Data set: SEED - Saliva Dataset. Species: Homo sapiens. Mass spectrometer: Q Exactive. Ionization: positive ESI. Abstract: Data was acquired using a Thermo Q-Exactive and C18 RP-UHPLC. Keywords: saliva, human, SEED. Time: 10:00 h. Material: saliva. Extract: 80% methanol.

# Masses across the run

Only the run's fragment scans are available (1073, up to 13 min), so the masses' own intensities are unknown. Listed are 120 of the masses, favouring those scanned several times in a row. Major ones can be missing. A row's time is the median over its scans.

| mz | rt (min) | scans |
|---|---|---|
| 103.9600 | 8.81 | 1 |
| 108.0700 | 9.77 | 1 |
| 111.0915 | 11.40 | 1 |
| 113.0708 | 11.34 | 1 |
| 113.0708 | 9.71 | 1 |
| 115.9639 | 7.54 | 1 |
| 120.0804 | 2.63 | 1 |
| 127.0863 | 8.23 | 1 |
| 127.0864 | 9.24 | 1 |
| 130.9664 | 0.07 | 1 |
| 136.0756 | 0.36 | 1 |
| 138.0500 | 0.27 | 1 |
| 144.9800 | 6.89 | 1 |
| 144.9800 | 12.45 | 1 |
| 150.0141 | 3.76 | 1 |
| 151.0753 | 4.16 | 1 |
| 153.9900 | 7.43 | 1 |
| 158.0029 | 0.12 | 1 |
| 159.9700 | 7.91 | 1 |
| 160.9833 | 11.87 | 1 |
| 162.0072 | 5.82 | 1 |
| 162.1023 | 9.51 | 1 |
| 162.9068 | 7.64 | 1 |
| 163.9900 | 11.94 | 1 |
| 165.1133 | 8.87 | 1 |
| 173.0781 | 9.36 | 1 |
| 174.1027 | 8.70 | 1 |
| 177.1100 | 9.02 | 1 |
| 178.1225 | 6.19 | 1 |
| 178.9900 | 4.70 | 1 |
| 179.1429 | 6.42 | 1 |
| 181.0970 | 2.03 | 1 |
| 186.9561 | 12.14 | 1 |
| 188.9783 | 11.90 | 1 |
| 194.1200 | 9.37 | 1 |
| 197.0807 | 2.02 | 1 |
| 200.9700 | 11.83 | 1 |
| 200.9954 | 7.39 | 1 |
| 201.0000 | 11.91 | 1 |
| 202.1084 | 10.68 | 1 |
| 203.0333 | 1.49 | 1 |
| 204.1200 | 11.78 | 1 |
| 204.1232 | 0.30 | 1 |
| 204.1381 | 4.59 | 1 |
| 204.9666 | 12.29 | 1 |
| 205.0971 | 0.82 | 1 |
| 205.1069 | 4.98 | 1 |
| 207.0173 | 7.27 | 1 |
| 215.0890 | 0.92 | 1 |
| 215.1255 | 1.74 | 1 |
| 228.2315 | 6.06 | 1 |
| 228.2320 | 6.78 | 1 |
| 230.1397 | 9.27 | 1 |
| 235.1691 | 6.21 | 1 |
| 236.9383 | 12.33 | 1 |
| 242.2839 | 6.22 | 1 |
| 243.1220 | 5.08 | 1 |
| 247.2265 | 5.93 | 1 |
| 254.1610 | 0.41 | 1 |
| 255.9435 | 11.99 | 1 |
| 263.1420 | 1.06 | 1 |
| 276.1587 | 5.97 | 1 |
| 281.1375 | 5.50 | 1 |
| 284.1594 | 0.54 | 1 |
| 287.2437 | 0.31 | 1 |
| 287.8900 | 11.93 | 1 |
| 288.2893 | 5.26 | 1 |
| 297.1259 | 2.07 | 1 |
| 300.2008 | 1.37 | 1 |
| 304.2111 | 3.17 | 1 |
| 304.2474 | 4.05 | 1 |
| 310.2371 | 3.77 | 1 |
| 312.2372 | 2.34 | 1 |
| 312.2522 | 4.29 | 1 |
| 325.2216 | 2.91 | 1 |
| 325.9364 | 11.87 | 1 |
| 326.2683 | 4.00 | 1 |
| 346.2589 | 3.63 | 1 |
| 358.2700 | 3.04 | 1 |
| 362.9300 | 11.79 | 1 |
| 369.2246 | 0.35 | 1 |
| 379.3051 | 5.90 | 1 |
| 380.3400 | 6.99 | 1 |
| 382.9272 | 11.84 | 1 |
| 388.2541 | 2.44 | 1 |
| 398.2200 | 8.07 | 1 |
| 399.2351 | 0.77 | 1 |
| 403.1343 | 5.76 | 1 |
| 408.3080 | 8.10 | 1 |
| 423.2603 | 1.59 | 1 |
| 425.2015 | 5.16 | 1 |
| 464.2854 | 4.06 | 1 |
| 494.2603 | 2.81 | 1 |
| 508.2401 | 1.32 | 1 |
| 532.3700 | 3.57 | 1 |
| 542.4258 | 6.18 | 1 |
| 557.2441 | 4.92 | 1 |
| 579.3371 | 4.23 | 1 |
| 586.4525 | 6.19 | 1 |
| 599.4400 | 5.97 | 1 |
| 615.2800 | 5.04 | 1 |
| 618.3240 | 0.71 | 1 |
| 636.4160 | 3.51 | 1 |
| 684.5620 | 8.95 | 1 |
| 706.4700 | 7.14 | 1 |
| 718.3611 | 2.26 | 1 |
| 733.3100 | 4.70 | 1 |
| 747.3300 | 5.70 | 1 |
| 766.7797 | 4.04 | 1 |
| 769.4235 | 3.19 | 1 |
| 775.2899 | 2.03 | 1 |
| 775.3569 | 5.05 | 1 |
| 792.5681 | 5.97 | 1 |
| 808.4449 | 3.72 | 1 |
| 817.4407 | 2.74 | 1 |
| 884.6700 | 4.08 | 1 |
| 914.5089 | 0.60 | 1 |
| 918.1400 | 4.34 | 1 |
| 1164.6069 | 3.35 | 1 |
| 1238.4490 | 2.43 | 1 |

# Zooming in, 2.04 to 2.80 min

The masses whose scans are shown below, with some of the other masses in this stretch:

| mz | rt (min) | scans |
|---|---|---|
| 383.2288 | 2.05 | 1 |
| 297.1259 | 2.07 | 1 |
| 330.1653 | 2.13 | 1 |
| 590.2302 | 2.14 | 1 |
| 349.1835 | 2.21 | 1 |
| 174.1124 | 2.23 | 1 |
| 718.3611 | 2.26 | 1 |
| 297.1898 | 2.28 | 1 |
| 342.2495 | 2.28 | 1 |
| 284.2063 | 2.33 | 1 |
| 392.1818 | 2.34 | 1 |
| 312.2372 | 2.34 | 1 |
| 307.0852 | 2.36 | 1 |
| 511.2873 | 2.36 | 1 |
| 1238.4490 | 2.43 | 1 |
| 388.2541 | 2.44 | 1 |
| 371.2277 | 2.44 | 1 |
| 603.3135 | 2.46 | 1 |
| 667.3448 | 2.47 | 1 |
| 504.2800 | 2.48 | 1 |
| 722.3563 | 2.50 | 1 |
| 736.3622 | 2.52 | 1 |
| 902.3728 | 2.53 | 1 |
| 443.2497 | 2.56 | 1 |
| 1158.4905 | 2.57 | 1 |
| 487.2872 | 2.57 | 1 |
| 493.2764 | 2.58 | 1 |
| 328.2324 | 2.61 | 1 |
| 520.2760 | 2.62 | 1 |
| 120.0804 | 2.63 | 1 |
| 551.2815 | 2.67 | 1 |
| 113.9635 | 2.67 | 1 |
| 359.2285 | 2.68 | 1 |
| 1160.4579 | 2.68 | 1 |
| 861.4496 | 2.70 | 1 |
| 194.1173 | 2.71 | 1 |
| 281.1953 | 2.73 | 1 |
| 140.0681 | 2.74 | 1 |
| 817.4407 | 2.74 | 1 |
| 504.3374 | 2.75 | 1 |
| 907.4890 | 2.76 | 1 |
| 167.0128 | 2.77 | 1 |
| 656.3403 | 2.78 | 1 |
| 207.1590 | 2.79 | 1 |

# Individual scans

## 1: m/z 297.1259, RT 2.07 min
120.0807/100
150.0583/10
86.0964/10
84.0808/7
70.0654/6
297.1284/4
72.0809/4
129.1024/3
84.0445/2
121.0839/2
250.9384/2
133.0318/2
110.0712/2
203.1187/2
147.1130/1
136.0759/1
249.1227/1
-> Putatively H-Phe-Met-OH (C14H20N2O3S, [M+H]+): CSCCC(NC(=O)C(N)Cc1ccccc1)C(=O)O.
Peak assignments: 297.1284 C14H21N2O3S+ precursor; 249.1227 C13H17N2O3+; 203.1187 C12H15N2O+; 150.0583 C5H12NO2S+; 136.0759 C8H10NO+; 133.0318 C5H9O2S+; 120.0807 C8H10N+ phenylalanine immonium; 86.0964 C5H12N+; 84.0808 C5H10N+; 72.0809 C4H10N+; 70.0654 C4H8N+

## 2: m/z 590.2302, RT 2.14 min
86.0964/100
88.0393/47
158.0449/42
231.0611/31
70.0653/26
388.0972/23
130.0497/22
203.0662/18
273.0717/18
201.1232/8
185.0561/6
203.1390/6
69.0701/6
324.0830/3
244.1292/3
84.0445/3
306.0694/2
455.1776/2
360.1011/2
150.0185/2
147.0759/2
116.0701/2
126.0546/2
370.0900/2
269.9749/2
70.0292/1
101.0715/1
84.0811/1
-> Ion C23H36N5O13+, likely [M+H]+ of C23H35N5O13; structure open. (p = 0.99). Class: Carboxylic acids and derivatives.
Candidates for C23H35N5O13 [M+H]+, with the chance of each: CCC(C)C(NC(=O)C(CC(=O)O)NC(=O)C(CC(=O)O)NC(=O)C(CC(=O)O)NC(C)=O)C(=O)NC(C)C(=O)O (in silico) 19%; none of these 81%
Peak assignments: 388.0972 C14H18N3O10+; 273.0717 C10H13N2O7+; 231.0611 C8H11N2O6+; 203.1390 C9H19N2O3+; 203.0662 C7H11N2O5+; 201.1232 C9H17N2O3+; 185.0561 C7H9N2O4+; 158.0449 C6H8NO4+; 130.0497 C5H8NO3+; 88.0393 C3H6NO2+; 86.0964 C5H12N+; 70.0653 C4H8N+; 69.0701 C5H9+

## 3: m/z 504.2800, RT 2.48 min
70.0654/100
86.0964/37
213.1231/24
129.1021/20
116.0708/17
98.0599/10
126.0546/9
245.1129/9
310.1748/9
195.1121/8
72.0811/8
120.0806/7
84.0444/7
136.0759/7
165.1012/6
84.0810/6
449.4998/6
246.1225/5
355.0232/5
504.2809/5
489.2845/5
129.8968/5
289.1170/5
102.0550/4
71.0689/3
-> Likely O=C(O)C1CCCN1C(=O)C1CCCN1C(=O)C1CCCN1C(=O)C1CCCN1C(=O)C1CCCN1 or a close isomer (C25H37N5O6, [M+H]+). (p = 0.74).
Peak assignments: 504.2809 C25H38N5O6+ precursor; 310.1748 C15H24N3O4+; 246.1225 C13H16N3O2+; 245.1129 C10H17N2O5+; 213.1231 C10H17N2O3+; 195.1121 C10H15N2O2+; 136.0759 C8H10NO+; 129.1021 C6H13N2O+; 126.0546 C6H8NO2+; 120.0806 C8H10N+; 116.0708 C5H10NO2+; 98.0599 C5H8NO+; 86.0964 C5H12N+; 84.0810 C5H10N+; 84.0444 C4H6NO+; 72.0811 C4H10N+; 70.0654 C4H8N+

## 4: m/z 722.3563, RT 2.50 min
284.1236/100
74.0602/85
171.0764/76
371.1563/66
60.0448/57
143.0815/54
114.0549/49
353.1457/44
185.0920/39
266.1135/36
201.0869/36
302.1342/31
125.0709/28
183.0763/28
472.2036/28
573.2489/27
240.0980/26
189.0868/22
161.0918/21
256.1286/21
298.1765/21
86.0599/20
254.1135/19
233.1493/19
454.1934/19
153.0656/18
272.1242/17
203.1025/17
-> Ion C29H52N7O14+, likely [M+H]+ of C29H51N7O14; structure open. (p = 0.92). Class: Carboxylic acids and derivatives.
Peak assignments: 302.1342 C12H20N3O6+; 284.1236 C12H18N3O5+; 256.1286 C11H18N3O4+; 233.1493 C10H21N2O4+; 203.1025 C8H15N2O4+; 201.0869 C8H13N2O4+; 189.0868 C7H13N2O4+; 185.0920 C8H13N2O3+; 183.0763 C8H11N2O3+; 171.0764 C7H11N2O3+; 161.0918 C6H13N2O3+; 153.0656 C7H9N2O2+; 143.0815 C6H11N2O2+; 125.0709 C6H9N2O+; 114.0549 C5H8NO2+; 86.0599 C4H8NO+; 74.0602 C3H8NO+; 60.0448 C2H6NO+

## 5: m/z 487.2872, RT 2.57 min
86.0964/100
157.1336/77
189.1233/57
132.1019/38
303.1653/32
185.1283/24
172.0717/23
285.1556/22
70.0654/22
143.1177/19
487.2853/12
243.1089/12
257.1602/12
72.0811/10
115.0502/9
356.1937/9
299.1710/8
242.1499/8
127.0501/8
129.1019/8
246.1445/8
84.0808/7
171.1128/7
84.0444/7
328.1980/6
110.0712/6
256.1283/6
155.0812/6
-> Ion C21H39N6O7+, likely [M+H]+ of C21H38N6O7; structure open. (p = 0.99). Class: Polypeptides.
Peak assignments: 487.2853 C21H39N6O7+ precursor; 356.1937 C15H26N5O5+; 328.1980 C14H26N5O4+; 303.1653 C12H23N4O5+; 299.1710 C13H23N4O4+; 285.1556 C12H21N4O4+; 257.1602 C11H21N4O3+; 256.1283 C11H18N3O4+; 246.1445 C10H20N3O4+; 243.1089 C9H15N4O4+; 242.1499 C11H20N3O3+; 189.1233 C8H17N2O3+; 185.1283 C9H17N2O2+; 172.0717 C6H10N3O3+; 171.1128 C8H15N2O2+; 157.1336 C8H17N2O+; 155.0812 C7H11N2O2+; 143.1177 C7H15N2O+; 132.1019 C6H14NO2+; 129.1019 C6H13N2O+; 127.0501 C5H7N2O2+; 115.0502 C4H7N2O2+; 110.0712 C5H8N3+; 86.0964 C5H12N+; 84.0808 C5H10N+; 84.0444 C4H6NO+; 72.0811 C4H10N+; 70.0654 C4H8N+

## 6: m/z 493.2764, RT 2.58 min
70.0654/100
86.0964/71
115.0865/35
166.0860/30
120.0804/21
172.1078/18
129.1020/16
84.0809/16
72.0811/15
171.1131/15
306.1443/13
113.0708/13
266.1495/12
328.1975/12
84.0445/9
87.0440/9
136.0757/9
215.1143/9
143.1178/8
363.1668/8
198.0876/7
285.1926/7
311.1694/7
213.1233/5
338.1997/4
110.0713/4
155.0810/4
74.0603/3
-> Ion C23H37N6O6+, likely [M+H]+ of C23H36N6O6; structure open. (p = 0.97). Class: Polypeptides.
Candidates for C23H36N6O6 [M+H]+, with the chance of each: CCC(C)C(N)C(=O)NCC(=O)NC(CCCNC(N)=O)C(=O)NC(Cc1ccccc1)C(=O)O (in silico) 21%; none of these 79%
Peak assignments: 363.1668 C17H23N4O5+; 328.1975 C14H26N5O4+; 306.1443 C15H20N3O4+; 285.1926 C13H25N4O3+; 266.1495 C13H20N3O3+; 215.1143 C8H15N4O3+; 213.1233 C10H17N2O3+; 198.0876 C8H12N3O3+; 172.1078 C7H14N3O2+; 171.1131 C8H15N2O2+; 166.0860 C9H12NO2+; 143.1178 C7H15N2O+; 136.0757 C8H10NO+; 129.1020 C6H13N2O+; 120.0804 C8H10N+; 115.0865 C5H11N2O+; 113.0708 C5H9N2O+; 87.0440 C4H7O2+; 86.0964 C5H12N+; 84.0809 C5H10N+; 84.0445 C4H6NO+; 72.0811 C4H10N+; 70.0654 C4H8N+

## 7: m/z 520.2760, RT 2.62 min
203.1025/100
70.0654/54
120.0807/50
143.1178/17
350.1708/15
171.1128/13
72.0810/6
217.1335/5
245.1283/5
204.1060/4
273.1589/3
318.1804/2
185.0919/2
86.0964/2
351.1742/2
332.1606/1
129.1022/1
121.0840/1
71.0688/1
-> Ion C25H38N5O7+, likely [M+H]+ of C25H37N5O7; structure open. (p = 1.00). Class: Polypeptides.
Candidates for C25H37N5O7 [M+H]+, with the chance of each: CC(N)C(=O)NC(C(=O)NC(Cc1ccccc1)C(=O)N1CCCC1C(=O)NC(CO)C(=O)O)C(C)C (in silico) 14%; none of these 86%
Peak assignments: 350.1708 C17H24N3O5+; 245.1283 C14H17N2O2+; 217.1335 C13H17N2O+; 203.1025 C8H15N2O4+; 171.1128 C8H15N2O2+; 143.1178 C7H15N2O+; 120.0807 C8H10N+; 72.0810 C4H10N+; 70.0654 C4H8N+

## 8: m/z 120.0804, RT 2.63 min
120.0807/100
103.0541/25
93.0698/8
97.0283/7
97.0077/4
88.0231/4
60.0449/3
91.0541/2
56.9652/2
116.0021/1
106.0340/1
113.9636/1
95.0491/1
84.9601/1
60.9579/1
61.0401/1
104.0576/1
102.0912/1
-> Composition C8H10N+; not identified further. Possibly formed in the source. (p = 0.93).
Peak assignments: 120.0807 C8H10N+ precursor; 103.0541 C8H7+; 93.0698 C7H9+; 91.0541 C7H7+

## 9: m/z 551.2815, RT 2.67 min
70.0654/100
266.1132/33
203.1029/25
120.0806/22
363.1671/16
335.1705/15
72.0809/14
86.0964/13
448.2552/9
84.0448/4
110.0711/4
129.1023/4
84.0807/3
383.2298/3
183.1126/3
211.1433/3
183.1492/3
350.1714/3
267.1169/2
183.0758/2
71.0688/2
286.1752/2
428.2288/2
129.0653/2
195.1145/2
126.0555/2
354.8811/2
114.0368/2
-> Ion C25H39N6O8+, likely [M+H]+ of C25H38N6O8; structure open. (p = 0.91). Class: Polypeptides. This scan alone may not settle the call.
Peak assignments: 448.2552 C22H34N5O5+; 363.1671 C17H23N4O5+; 266.1132 C12H16N3O4+; 120.0806 C8H10N+; 86.0964 C5H12N+; 72.0809 C4H10N+; 70.0654 C4H8N+

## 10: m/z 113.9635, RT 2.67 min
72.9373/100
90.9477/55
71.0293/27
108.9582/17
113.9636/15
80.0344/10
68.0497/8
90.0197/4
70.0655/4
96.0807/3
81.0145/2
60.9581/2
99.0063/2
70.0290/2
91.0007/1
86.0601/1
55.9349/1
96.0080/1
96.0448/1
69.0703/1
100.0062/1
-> Reads as iron adduct ion (FeC2H4NO+). (p = 0.97)

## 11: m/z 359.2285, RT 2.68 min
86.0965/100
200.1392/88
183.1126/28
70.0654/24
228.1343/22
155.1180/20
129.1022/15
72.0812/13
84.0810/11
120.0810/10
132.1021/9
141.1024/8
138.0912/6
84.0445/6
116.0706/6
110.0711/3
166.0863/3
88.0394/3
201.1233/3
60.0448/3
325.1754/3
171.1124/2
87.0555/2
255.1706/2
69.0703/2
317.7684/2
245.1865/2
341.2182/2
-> Tentatively Asn-Leu-Ile, CCC(C)C(NC(=O)C(CC(C)C)NC(=O)C(N)CC(N)=O)C(=O)O or a related isomer (C16H30N4O5, [M+H]+). (p = 0.52).
Peak assignments: 228.1343 C10H18N3O3+; 200.1392 C9H18N3O2+; 183.1126 C9H15N2O2+; 155.1180 C8H15N2O+; 141.1024 C7H13N2O+; 138.0912 C8H12NO+; 132.1021 C6H14NO2+; 129.1022 C6H13N2O+; 120.0810 C8H10N+; 116.0706 C5H10NO2+; 86.0965 C5H12N+; 84.0810 C5H10N+; 84.0445 C4H6NO+; 72.0812 C4H10N+; 70.0654 C4H8N+

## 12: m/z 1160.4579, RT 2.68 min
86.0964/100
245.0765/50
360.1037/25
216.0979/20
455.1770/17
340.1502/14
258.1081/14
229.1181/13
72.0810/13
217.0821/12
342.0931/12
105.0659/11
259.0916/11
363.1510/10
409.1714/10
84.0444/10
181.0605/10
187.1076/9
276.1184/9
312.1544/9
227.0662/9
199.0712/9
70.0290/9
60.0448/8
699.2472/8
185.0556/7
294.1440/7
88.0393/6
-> Small ions: 105.0659 C3H9N2O2+, 88.0393 C3H6NO2+, 86.0964 C5H12N+, 84.0444 C4H6NO+, 72.0810 C4H10N+, 70.0290 C3H4NO+, 60.0448 C2H6NO+. Often a marker: 86.0964 (leucine or isoleucine immonium); isomers are possible.

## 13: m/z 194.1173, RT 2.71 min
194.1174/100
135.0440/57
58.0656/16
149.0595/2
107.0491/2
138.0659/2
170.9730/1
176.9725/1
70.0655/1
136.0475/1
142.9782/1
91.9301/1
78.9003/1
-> [M]+ of C11H16NO2; best candidate, uncertain: (4-carboxyphenyl)methyl-trimethylazanium, C[N+](C)(C)Cc1ccc(C(=O)O)cc1. (p = 0.57).
Candidates for C11H16NO2 [M]+, with the chance of each: (4-carboxyphenyl)methyl-trimethylazanium, C[N+](C)(C)Cc1ccc(C(=O)O)cc1 57%; (3-carboxyphenyl)methyl-trimethylazanium, C[N+](C)(C)Cc1cccc(C(=O)O)c1 6%; none of these 37%
Peak assignments: 194.1174 C11H16NO2+ precursor; 135.0440 C8H7O2+; 58.0656 C3H8N+

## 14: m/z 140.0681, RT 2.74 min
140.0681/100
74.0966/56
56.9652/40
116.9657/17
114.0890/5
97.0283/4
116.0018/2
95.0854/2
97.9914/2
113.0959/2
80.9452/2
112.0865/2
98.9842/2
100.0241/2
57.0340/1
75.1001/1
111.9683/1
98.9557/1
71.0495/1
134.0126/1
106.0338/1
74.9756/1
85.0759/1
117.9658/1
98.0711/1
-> Composition C5H11NNaO2+; not identified further. Another ion of the same compound would help confirm this. Much of the strong signal is not assigned to this ion.

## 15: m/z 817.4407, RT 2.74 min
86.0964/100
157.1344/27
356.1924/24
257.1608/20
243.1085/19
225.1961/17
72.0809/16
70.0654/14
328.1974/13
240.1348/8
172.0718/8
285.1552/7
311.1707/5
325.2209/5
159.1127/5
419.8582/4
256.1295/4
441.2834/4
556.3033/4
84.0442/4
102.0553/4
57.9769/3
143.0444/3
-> Small ions: 157.1344 C8H17N2O+, 86.0964 C5H12N+, 72.0809 C4H10N+, 70.0654 C4H8N+. Often a marker: 86.0964 (leucine or isoleucine immonium); isomers are possible.

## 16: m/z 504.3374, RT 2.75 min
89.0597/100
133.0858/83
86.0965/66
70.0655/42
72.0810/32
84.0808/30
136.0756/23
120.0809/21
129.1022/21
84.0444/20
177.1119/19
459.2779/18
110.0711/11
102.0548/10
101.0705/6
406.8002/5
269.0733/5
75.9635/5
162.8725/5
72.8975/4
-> Ion formula probably C22H50NO11+. (p = 0.70).
Peak assignments: 459.2779 C20H43O11+; 177.1119 C8H17O4+; 133.0858 C6H13O3+; 89.0597 C4H9O2+

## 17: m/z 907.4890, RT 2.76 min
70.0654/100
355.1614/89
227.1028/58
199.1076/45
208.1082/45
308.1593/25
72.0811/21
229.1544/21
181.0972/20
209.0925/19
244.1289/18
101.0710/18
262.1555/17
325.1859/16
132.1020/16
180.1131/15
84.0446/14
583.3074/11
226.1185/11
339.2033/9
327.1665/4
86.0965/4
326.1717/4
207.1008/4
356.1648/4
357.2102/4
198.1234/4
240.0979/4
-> Ion C41H67N10O13+, likely [M+H]+ of C41H66N10O13; structure open. (p = 0.82).
Peak assignments: 262.1555 C14H20N3O2+; 244.1289 C10H18N3O4+; 229.1544 C11H21N2O3+; 226.1185 C10H16N3O3+; 209.0925 C10H13N2O3+; 208.1082 C10H14N3O2+; 199.1076 C9H15N2O3+; 181.0972 C9H13N2O2+; 180.1131 C9H14N3O+; 132.1020 C6H14NO2+; 101.0710 C4H9N2O+; 84.0446 C4H6NO+; 72.0811 C4H10N+; 70.0654 C4H8N+

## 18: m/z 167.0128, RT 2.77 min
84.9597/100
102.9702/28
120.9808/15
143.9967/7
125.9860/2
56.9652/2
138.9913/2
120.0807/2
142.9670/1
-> Likely inorganic or metal-containing ion. (p = 0.80)

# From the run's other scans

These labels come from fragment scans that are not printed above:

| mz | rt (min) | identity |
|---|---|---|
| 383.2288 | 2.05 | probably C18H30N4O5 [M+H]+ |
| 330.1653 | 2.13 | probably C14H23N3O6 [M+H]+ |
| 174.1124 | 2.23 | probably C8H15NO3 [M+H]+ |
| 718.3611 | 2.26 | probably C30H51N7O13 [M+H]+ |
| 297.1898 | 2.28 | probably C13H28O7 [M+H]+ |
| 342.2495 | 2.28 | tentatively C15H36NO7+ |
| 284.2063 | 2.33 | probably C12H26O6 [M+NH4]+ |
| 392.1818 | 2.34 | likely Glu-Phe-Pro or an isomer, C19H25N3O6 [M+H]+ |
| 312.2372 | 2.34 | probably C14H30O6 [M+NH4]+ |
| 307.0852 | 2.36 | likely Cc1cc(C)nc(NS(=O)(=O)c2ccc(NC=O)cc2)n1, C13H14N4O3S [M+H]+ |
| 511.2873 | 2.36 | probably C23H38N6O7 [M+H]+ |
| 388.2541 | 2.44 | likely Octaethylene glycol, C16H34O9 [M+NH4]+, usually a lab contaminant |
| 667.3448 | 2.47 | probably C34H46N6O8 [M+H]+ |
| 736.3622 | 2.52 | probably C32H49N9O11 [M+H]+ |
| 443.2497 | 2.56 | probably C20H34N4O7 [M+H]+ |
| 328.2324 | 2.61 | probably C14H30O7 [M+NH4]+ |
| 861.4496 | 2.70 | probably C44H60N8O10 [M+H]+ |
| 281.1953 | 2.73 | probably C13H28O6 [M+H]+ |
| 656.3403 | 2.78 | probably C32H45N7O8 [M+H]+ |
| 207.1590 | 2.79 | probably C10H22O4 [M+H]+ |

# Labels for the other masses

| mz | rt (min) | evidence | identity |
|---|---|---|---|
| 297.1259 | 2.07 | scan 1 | putatively H-Phe-Met-OH, C14H20N2O3S [M+H]+ |
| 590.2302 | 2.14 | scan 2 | probably C23H35N5O13 [M+H]+ |
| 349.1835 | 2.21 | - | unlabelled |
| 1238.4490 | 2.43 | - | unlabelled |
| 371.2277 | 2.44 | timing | probably [M+H]+ of the molecule that gives 388.2541 (likely Octaethylene glycol), usually a lab contaminant |
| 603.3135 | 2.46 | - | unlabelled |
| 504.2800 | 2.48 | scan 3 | likely O=C(O)C1CCCN1C(=O)C1CCCN1C(=O)C1CCCN1C(=O)C1CCCN1C(=O)C1CCCN1 or an isomer, C25H37N5O6 [M+H]+ |
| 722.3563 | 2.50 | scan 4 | probably C29H51N7O14 [M+H]+ |
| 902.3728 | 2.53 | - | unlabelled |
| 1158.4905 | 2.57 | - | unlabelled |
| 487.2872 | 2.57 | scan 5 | probably C21H38N6O7 [M+H]+ |
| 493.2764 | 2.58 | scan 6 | probably C23H36N6O6 [M+H]+ |
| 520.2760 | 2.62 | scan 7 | probably C25H37N5O7 [M+H]+ |
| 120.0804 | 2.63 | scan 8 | probably C8H10N+ |
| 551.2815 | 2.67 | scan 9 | probably C25H38N6O8 [M+H]+ |
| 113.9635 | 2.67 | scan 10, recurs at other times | probably an iron adduct ion (perhaps background, or a peak's tail) |
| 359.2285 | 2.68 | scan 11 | tentatively Asn-Leu-Ile or an isomer, C16H30N4O5 [M+H]+ |
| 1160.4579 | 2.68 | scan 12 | unlabelled |
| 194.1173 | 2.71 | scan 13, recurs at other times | tentatively (4-carboxyphenyl)methyl-trimethylazanium, C11H16NO2 [M]+, usually a lab contaminant (perhaps background, or a peak's tail) |
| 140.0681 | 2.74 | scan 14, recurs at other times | probably C5H11NNaO2+ (the spectrum may be mixed) (perhaps background, or a peak's tail) |
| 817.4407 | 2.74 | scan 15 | unlabelled |
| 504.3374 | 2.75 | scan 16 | tentatively C22H50NO11+ |
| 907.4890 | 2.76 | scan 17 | probably C41H66N10O13 [M+H]+ |
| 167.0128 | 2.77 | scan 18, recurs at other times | probably an inorganic or metal-containing ion (perhaps background, or a peak's tail) |

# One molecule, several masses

- At 2.44 min, 2 masses probably come from one molecule, likely Octaethylene glycol (C16H34O9), usually a lab contaminant: 388.2541 [M+NH4]+ and 371.2277 [M+H]+.